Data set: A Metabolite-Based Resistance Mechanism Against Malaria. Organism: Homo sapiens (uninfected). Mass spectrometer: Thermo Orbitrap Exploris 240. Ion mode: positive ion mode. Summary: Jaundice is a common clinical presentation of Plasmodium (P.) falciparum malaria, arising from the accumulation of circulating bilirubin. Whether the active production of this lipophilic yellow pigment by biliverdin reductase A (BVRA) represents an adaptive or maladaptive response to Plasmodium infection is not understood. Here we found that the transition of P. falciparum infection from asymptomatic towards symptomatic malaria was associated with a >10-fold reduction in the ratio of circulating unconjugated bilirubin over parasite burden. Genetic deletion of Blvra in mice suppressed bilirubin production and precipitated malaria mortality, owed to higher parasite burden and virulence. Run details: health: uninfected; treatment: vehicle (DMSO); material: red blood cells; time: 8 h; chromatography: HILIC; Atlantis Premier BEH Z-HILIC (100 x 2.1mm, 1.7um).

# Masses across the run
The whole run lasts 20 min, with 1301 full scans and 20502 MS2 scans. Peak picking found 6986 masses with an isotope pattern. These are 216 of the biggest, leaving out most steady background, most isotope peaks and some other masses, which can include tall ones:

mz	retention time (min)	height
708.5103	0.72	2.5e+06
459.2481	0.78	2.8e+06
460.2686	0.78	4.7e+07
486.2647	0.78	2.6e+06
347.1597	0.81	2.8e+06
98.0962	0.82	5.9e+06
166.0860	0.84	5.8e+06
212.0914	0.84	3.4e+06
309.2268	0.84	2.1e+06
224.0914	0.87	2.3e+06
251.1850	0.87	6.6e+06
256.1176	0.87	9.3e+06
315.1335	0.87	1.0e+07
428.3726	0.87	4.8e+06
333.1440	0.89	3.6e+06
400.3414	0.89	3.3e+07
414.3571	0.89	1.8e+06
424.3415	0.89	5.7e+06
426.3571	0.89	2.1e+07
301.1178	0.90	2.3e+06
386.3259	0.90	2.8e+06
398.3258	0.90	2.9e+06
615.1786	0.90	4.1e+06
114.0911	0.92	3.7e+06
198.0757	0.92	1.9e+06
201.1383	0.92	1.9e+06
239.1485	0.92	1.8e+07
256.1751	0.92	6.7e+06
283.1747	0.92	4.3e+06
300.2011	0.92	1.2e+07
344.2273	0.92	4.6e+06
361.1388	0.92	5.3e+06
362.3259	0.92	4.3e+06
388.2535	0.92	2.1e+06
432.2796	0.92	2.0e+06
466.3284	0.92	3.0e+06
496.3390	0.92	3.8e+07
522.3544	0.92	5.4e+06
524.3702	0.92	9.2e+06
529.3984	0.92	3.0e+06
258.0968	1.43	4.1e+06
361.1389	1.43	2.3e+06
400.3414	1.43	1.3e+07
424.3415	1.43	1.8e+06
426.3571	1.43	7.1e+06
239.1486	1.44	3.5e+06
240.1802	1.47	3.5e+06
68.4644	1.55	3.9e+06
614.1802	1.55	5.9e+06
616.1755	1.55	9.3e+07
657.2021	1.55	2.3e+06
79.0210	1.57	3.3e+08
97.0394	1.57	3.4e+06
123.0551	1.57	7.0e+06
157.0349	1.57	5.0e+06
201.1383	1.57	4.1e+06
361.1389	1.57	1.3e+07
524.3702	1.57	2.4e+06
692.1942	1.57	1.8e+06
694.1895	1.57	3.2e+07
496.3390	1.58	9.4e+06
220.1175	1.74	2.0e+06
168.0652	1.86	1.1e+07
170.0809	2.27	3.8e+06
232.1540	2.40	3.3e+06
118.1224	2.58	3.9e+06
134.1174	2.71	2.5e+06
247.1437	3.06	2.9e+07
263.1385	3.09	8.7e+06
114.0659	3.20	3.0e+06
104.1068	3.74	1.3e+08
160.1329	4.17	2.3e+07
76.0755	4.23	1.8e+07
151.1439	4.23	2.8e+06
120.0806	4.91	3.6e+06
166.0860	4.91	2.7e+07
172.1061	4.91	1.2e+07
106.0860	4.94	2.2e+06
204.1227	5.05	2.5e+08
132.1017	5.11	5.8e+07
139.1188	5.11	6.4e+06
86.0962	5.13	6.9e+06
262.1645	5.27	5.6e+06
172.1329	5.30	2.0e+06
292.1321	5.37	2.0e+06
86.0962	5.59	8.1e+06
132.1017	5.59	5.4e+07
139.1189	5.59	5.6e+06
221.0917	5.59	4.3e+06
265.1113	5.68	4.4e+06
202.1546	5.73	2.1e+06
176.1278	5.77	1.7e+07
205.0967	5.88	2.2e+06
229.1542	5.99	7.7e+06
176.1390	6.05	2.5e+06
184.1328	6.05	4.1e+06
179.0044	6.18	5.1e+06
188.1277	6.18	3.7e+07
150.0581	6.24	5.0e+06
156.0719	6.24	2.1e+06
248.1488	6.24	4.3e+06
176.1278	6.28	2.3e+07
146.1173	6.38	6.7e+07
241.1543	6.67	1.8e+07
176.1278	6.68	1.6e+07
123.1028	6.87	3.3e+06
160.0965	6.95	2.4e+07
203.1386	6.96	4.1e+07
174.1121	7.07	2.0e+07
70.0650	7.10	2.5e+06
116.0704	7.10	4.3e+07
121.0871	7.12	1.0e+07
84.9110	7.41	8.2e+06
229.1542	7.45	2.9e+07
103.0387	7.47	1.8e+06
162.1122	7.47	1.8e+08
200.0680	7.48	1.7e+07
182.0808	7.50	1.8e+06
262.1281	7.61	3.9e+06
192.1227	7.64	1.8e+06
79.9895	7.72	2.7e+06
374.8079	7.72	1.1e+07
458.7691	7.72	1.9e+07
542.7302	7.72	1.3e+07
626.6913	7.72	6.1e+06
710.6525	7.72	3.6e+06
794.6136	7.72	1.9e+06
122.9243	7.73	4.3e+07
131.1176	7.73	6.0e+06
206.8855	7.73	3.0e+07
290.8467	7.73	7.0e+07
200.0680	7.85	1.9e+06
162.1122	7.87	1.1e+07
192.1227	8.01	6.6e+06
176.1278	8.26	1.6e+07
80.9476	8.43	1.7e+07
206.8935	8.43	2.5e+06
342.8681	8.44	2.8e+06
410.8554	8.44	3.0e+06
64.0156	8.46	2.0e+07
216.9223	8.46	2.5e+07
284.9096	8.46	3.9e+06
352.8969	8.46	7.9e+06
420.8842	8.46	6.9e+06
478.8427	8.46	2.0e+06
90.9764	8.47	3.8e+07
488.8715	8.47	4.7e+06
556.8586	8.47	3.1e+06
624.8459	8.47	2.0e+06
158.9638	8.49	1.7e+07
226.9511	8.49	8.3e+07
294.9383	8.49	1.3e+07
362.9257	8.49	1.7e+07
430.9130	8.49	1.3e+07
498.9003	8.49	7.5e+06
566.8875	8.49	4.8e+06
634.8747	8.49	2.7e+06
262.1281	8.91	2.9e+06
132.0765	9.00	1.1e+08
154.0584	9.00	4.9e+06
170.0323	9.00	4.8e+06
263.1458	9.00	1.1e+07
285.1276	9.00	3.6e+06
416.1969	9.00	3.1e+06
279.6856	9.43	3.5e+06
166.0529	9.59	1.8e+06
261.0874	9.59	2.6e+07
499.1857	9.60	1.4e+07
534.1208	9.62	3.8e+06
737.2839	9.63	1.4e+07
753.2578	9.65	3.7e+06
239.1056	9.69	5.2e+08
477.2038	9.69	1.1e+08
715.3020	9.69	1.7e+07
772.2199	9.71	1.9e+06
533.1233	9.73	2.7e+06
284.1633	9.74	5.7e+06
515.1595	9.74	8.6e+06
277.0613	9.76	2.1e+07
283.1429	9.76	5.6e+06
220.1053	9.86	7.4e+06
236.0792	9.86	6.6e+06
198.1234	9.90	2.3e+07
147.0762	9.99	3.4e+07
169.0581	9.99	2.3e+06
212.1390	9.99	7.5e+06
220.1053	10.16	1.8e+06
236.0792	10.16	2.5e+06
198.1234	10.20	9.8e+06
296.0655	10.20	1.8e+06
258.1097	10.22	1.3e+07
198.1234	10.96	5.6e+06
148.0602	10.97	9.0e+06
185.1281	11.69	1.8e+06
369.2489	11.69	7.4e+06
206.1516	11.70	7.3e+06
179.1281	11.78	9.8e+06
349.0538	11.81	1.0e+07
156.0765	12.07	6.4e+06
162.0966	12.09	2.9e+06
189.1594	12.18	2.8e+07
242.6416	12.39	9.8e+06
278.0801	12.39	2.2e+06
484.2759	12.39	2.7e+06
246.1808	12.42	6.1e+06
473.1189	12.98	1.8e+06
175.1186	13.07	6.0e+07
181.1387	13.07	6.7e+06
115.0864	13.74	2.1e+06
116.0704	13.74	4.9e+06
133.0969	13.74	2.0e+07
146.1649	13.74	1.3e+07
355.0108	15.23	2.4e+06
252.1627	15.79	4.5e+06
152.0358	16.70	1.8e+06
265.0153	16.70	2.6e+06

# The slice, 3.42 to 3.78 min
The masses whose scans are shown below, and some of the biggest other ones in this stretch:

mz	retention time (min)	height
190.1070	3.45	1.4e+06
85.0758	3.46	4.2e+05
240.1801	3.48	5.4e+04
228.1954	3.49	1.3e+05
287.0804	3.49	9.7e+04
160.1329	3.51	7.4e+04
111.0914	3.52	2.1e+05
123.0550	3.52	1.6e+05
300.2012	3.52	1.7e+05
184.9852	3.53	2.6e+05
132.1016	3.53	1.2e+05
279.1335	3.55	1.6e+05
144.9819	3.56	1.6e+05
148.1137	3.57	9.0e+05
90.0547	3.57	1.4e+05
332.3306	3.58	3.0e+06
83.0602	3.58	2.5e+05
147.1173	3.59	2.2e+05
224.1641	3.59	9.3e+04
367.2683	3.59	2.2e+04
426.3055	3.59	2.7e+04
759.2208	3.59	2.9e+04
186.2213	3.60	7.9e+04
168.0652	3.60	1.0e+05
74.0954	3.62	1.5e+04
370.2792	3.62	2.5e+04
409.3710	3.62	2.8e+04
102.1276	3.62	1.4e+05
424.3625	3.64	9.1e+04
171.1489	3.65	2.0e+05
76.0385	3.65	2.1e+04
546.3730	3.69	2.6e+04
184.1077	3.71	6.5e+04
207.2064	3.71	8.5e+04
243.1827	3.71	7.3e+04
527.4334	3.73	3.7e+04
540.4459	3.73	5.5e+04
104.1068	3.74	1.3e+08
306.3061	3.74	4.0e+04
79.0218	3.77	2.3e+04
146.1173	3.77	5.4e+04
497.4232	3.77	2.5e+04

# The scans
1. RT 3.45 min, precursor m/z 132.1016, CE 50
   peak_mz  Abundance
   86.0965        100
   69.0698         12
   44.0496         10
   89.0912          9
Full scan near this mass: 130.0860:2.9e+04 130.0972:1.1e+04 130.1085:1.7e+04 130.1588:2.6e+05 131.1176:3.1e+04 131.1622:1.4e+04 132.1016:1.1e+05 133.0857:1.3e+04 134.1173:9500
[M+H]+ of C6H13NO2; probably Leucine, CC(C)CC(N)C(=O)O or a near isomer.
Peaks:
  m/z 86.0965 C5H12N+ (CH2O2 lost)
  m/z 69.0698 C5H9+ (CH5NO2 lost)
  m/z 44.0496 C2H6N+ (C4H8O2 lost)

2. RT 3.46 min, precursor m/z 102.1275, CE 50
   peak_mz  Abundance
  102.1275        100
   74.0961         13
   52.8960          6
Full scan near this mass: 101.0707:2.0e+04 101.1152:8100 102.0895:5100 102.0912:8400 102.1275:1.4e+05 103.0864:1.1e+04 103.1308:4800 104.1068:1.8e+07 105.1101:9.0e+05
Likely formula C6H15N ([M+H]+, ion C6H16N+). Likely class: Organonitrogen compounds. A better scan would help confirm this.
Candidates for C6H15N [M+H]+, with the chance of each:
  Triethylamine, CCN(CC)CC 0.38
  hexylamine, CCCCCCN 0.15
  none of these 0.47
Peaks:
  m/z 102.1275 C6H16N+ (precursor)
  m/z 74.0961 C4H12N+ (C2H4 lost)

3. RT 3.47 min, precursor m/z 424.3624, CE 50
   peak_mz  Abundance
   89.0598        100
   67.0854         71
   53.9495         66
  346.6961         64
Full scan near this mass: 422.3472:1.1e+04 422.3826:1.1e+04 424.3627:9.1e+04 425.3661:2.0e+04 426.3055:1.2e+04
Tentative composition C22H50NO6+. A better scan would help confirm this. Much of the strong signal is not assigned to this ion.

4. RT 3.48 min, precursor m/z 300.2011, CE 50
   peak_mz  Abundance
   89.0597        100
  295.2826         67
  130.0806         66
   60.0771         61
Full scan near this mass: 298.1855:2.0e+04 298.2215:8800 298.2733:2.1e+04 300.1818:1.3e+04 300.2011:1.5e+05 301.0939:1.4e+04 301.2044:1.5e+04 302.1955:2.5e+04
The ion is C12H30NO7+. A better scan would help confirm this. Much of the strong signal is not assigned to this ion.

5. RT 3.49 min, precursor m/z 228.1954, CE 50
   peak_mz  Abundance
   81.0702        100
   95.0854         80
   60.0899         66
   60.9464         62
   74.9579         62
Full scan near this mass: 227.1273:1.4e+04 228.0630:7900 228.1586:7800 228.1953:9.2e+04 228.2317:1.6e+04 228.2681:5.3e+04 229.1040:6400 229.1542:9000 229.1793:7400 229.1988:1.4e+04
The ion is C13H26NO2+.

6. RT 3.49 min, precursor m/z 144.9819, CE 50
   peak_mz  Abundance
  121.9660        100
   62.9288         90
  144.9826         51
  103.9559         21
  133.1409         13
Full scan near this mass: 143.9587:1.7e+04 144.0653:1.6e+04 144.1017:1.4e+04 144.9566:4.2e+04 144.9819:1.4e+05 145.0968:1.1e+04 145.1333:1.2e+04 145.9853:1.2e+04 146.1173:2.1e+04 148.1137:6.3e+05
Likely inorganic or metal-containing ion.

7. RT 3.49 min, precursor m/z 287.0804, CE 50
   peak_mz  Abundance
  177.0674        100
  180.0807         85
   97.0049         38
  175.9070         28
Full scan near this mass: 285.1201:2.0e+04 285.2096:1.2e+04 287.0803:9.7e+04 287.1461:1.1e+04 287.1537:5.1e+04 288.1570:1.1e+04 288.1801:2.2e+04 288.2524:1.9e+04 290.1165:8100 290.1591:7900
[M+H]+ of C9H20O6P2; best candidate, uncertain: CCC1(COP(C)(=O)OC)COP(C)(=O)OC1.
Candidates for C9H20O6P2 [M+H]+, with the chance of each:
  CCC1(COP(C)(=O)OC)COP(C)(=O)OC1 0.53
  none of these 0.47
Peaks:
  m/z 177.0674 C7H14O3P+
  m/z 97.0049 CH6O3P+

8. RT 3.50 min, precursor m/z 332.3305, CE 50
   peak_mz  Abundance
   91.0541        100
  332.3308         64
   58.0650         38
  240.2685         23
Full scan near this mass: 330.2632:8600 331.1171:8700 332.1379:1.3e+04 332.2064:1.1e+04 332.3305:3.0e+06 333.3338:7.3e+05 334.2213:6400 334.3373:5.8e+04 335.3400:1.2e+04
Benzyl-dimethyl-tetradecylammonium, CCCCCCCCCCCCCC[N+](C)(C)Cc1ccccc1 or a close isomer (C23H42N, [M]+).
Peaks:
  m/z 332.3308 C23H42N+ (precursor)
  m/z 240.2685 C16H34N+ (C7H8 lost)
  m/z 91.0541 C7H7+
  m/z 58.0650 C3H8N+

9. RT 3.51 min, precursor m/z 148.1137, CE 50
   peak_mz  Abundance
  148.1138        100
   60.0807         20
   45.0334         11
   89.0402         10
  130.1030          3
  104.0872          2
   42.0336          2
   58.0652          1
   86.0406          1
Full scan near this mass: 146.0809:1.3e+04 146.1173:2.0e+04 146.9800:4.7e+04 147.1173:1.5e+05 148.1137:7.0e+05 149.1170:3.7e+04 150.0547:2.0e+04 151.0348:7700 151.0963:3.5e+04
Neutral losses: H2O to 130.1030, C3H9N to 89.0402.

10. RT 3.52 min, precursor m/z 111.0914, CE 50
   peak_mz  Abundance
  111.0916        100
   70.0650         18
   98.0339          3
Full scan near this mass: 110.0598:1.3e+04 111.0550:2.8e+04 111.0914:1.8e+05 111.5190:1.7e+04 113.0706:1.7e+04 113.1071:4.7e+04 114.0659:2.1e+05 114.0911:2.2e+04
The ion is C6H11N2+. A better scan would help confirm this.
Peaks:
  m/z 111.0916 C6H11N2+ (precursor)
  m/z 70.0650 C4H8N+ (C2H3N lost)

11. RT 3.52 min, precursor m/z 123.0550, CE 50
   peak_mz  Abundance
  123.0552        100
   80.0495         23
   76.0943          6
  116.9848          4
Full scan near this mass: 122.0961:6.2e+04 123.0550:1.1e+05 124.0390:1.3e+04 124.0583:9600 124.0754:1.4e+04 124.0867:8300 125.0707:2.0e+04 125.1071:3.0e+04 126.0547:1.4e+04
Likely formula C6H6N2O ([M+H]+, ion C6H7N2O+).
Candidates for C6H6N2O [M+H]+, with the chance of each:
  Nicotinamide, NC(=O)c1cccnc1 0.43
  Isonicotinamide, NC(=O)c1ccncc1 0.11
  4H-pyrrolo[1,2-e][1,2,5]oxadiazine, C1=NOc2cccn2C1 0.04
  none of these 0.42
Peaks:
  m/z 123.0552 C6H7N2O+ (precursor)
  m/z 80.0495 C5H6N+ (HNCO lost)

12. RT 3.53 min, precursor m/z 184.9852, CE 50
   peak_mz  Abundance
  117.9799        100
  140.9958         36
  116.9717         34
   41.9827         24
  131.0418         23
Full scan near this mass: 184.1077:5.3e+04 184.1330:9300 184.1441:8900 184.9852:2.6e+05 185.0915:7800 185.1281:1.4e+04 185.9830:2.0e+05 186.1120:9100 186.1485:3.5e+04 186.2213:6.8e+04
Likely inorganic or metal-containing ion.

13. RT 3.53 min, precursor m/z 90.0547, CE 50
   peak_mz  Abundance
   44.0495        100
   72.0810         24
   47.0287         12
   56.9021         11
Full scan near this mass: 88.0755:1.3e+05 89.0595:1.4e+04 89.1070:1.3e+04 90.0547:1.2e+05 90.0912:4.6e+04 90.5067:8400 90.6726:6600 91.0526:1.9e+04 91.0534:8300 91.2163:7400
Likely formula C3H7NO2 ([M+H]+, ion C3H8NO2+). A better scan would help confirm this.
Candidates for C3H7NO2 [M+H]+, with the chance of each:
  Alanine, CC(N)C(=O)O 0.14
  Sarcosine, CNCC(=O)O 0.04
  beta-Alanine, NCCC(=O)O 0.03
  none of these 0.79
Peaks:
  m/z 44.0495 C2H6N+ (CH2O2 lost)

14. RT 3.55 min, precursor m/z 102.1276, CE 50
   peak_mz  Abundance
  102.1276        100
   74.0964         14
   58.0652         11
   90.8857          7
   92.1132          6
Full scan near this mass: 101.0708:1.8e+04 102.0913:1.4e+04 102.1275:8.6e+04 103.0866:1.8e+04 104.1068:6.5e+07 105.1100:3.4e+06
Likely formula C6H15N ([M+H]+, ion C6H16N+). Likely class: Organonitrogen compounds.
Candidates for C6H15N [M+H]+, with the chance of each:
  Triethylamine, CCN(CC)CC 0.41
  hexylamine, CCCCCCN 0.25
  1,3-Dimethylbutylamine, CC(C)CC(C)N 0.05
  none of these 0.29
Peaks:
  m/z 102.1276 C6H16N+ (precursor)
  m/z 74.0964 C4H12N+ (C2H4 lost)
  m/z 58.0652 C3H8N+ (C3H8 lost)

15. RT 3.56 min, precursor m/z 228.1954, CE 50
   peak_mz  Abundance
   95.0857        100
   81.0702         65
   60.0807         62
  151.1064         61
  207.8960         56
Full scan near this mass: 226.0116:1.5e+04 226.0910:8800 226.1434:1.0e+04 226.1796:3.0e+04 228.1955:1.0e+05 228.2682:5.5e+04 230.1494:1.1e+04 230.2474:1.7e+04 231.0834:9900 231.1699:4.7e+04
Likely formula C13H25NO2 ([M+H]+, ion C13H26NO2+).
Candidates for C13H22O2 [M+NH4]+, with the chance of each:
  Neryl propionate, CCC(=O)OCC=C(C)CCC=C(C)C 0.11
  none of these 0.89
Peaks:
  m/z 95.0857 C7H11+
  m/z 81.0702 C6H9+
  m/z 60.0807 C3H10N+

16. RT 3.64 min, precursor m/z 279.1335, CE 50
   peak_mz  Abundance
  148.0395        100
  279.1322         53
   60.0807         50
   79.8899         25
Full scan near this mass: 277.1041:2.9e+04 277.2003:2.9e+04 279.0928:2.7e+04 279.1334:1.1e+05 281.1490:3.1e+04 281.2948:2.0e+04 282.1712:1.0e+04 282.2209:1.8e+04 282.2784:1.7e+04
Tentative composition C14H19N2O4+. A better scan would help confirm this.
Peaks:
  m/z 279.1322 C14H19N2O4+ (precursor)
  m/z 148.0395 C8H6NO2+
  m/z 60.0807 C3H10N+

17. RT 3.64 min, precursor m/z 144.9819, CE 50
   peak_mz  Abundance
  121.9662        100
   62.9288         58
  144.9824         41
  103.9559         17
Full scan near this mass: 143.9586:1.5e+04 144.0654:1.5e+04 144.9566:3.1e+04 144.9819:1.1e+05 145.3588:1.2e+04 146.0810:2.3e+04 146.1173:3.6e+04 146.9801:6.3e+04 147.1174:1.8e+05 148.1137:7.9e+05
Likely inorganic or metal-containing ion. A better scan would help confirm this.

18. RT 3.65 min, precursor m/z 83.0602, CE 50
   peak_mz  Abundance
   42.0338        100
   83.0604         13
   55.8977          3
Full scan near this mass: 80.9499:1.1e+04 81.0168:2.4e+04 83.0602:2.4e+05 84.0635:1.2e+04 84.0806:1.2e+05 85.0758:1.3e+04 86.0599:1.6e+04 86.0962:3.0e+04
The ion is C4H7N2+. A better scan would help confirm this.
Peaks:
  m/z 83.0604 C4H7N2+ (precursor)
  m/z 42.0338 C2H4N+ (C2H3N lost)

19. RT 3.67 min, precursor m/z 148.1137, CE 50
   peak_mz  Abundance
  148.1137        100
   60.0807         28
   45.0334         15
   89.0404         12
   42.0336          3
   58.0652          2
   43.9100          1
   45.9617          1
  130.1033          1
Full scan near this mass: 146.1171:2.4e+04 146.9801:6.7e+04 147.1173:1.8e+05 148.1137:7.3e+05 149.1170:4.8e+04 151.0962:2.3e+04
Neutral losses: C3H9N to 89.0404.

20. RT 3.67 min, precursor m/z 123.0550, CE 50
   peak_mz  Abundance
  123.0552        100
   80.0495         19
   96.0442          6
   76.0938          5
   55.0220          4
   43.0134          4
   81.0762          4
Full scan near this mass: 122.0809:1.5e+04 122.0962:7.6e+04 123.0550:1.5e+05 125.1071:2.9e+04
[M+H]+ of C6H6N2O; best candidate, uncertain: Nicotinamide, NC(=O)c1cccnc1. Likely class: Pyridines and derivatives.
Candidates for C6H6N2O [M+H]+, with the chance of each:
  Nicotinamide, NC(=O)c1cccnc1 0.61
  Isonicotinamide, NC(=O)c1ccncc1 0.28
  4H-pyrrolo[1,2-e][1,2,5]oxadiazine, C1=NOc2cccn2C1 0.03
  none of these 0.08
Peaks:
  m/z 123.0552 C6H7N2O+ (precursor)
  m/z 96.0442 C5H6NO+ (HCN lost)
  m/z 80.0495 C5H6N+ (HNCO lost)

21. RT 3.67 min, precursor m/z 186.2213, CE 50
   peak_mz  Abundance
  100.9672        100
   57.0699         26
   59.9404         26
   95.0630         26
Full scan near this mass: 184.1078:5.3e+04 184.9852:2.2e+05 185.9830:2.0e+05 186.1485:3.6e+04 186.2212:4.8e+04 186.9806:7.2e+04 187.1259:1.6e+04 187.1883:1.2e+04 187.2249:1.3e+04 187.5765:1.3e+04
Tentative composition C12H28N+. Much of the strong signal is not assigned to this ion. The spectrum may be mixed.

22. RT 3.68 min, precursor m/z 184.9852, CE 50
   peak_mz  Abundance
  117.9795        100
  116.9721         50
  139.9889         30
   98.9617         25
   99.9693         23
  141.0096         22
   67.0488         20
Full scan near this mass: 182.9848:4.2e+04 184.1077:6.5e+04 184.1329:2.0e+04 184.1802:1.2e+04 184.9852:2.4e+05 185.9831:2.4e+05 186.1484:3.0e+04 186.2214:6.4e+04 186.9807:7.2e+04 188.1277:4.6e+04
Likely inorganic or metal-containing ion.

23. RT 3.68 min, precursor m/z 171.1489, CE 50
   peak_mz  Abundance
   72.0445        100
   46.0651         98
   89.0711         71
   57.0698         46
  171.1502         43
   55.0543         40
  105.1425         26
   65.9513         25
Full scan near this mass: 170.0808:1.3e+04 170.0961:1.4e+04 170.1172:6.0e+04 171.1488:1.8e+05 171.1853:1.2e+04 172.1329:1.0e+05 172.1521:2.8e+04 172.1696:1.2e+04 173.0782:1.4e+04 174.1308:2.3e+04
Likely 3-Cyclohexyl-1,1-dimethylurea, CN(C)C(=O)NC1CCCCC1 (C9H18N2O, [M+H]+).
Candidates for C9H18N2O [M+H]+, with the chance of each:
  3-Cyclohexyl-1,1-dimethylurea, CN(C)C(=O)NC1CCCCC1 0.89
  none of these 0.11
Peaks:
  m/z 171.1502 C9H19N2O+ (precursor)
  m/z 89.0711 C3H9N2O+ (C6H10 lost)
  m/z 72.0445 C3H6NO+ (C6H13N lost)
  m/z 57.0698 C4H9+
  m/z 55.0543 C4H7+
  m/z 46.0651 C2H8N+

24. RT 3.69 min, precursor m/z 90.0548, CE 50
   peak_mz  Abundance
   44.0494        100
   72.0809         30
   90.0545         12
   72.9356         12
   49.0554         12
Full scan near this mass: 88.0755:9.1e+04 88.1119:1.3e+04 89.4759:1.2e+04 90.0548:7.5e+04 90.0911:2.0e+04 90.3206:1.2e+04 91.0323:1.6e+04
Likely formula C3H7NO2 ([M+H]+, ion C3H8NO2+).
Candidates for C3H7NO2 [M+H]+, with the chance of each:
  beta-Alanine, NCCC(=O)O 0.34
  Sarcosine, CNCC(=O)O 0.03
  none of these 0.63
Peaks:
  m/z 90.0545 C3H8NO2+ (precursor)
  m/z 44.0494 C2H6N+ (CH2O2 lost)

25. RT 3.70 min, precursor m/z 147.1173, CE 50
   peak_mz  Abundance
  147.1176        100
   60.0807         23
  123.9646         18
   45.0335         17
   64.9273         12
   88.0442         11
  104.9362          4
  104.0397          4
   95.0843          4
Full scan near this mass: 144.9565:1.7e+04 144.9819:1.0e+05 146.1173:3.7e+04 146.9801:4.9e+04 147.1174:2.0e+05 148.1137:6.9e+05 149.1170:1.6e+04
Neutral losses: C3H9N to 88.0442.

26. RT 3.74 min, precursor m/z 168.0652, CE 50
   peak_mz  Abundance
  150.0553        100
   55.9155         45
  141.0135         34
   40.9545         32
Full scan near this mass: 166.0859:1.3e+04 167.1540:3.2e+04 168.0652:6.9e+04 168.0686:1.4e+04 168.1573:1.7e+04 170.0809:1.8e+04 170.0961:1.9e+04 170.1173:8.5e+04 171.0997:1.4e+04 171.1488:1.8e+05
Likely formula C8H9NO3 ([M+H]+, ion C8H10NO3+). Much of the strong signal is not assigned to this ion.

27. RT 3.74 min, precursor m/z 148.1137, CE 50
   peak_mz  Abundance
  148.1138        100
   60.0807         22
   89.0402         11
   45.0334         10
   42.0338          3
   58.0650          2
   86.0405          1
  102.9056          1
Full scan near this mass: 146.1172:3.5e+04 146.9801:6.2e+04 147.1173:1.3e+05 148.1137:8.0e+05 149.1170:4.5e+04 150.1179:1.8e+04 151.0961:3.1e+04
Neutral losses: C3H9N to 89.0402.

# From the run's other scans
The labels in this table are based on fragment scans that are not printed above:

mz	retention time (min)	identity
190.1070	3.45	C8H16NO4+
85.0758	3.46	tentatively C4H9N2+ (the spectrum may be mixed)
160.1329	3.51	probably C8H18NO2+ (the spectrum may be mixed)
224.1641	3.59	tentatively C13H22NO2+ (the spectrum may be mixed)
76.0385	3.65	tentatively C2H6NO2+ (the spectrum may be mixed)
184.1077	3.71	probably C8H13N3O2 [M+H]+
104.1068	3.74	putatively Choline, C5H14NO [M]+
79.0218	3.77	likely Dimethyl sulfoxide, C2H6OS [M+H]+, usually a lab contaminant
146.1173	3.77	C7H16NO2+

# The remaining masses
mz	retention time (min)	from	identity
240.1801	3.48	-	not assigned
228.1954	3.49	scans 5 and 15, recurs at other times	probably C13H25NO2 [M+H]+ (perhaps background, or a peak's tail)
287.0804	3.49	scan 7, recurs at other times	tentatively CCC1(COP(C)(=O)OC)COP(C)(=O)OC1, C9H20O6P2 [M+H]+, usually a lab contaminant (perhaps background, or a peak's tail)
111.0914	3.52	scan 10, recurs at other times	probably C6H11N2+ (perhaps background, or a peak's tail)
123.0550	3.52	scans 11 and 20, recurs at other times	tentatively Nicotinamide, C6H6N2O [M+H]+ (perhaps background, or a peak's tail)
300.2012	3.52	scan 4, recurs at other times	probably C12H30NO7+ (the spectrum may be mixed) (perhaps background, or a peak's tail)
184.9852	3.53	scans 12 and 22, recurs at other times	probably an inorganic or metal-containing ion (perhaps background, or a peak's tail)
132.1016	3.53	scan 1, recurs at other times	likely Leucine or an isomer, C6H13NO2 [M+H]+ (perhaps background, or a peak's tail)
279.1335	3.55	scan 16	tentatively C14H19N2O4+
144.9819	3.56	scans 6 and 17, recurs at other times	probably an inorganic or metal-containing ion (perhaps background, or a peak's tail)
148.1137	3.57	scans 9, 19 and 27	not assigned
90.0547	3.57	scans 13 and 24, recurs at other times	probably C3H7NO2 [M+H]+ (perhaps background, or a peak's tail)
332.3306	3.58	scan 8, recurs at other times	Benzyl-dimethyl-tetradecylammonium or an isomer, C23H42N [M]+, usually a lab contaminant (perhaps background, or a peak's tail)
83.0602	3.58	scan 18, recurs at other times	probably C4H7N2+ (perhaps background, or a peak's tail)
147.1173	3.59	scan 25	not assigned
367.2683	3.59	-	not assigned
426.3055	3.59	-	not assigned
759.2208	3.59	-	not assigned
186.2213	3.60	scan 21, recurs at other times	tentatively C12H28N+ (the spectrum may be mixed) (perhaps background, or a peak's tail)
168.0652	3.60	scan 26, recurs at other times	probably C8H9NO3 [M+H]+ (the spectrum may be mixed) (perhaps background, or a peak's tail)
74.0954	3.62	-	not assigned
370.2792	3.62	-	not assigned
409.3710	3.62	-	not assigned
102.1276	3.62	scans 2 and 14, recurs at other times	probably C6H15N [M+H]+ (perhaps background, or a peak's tail)
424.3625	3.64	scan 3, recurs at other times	tentatively C22H50NO6+ (the spectrum may be mixed) (perhaps background, or a peak's tail)
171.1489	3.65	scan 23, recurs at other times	likely 3-Cyclohexyl-1,1-dimethylurea, C9H18N2O [M+H]+ (perhaps background, or a peak's tail)
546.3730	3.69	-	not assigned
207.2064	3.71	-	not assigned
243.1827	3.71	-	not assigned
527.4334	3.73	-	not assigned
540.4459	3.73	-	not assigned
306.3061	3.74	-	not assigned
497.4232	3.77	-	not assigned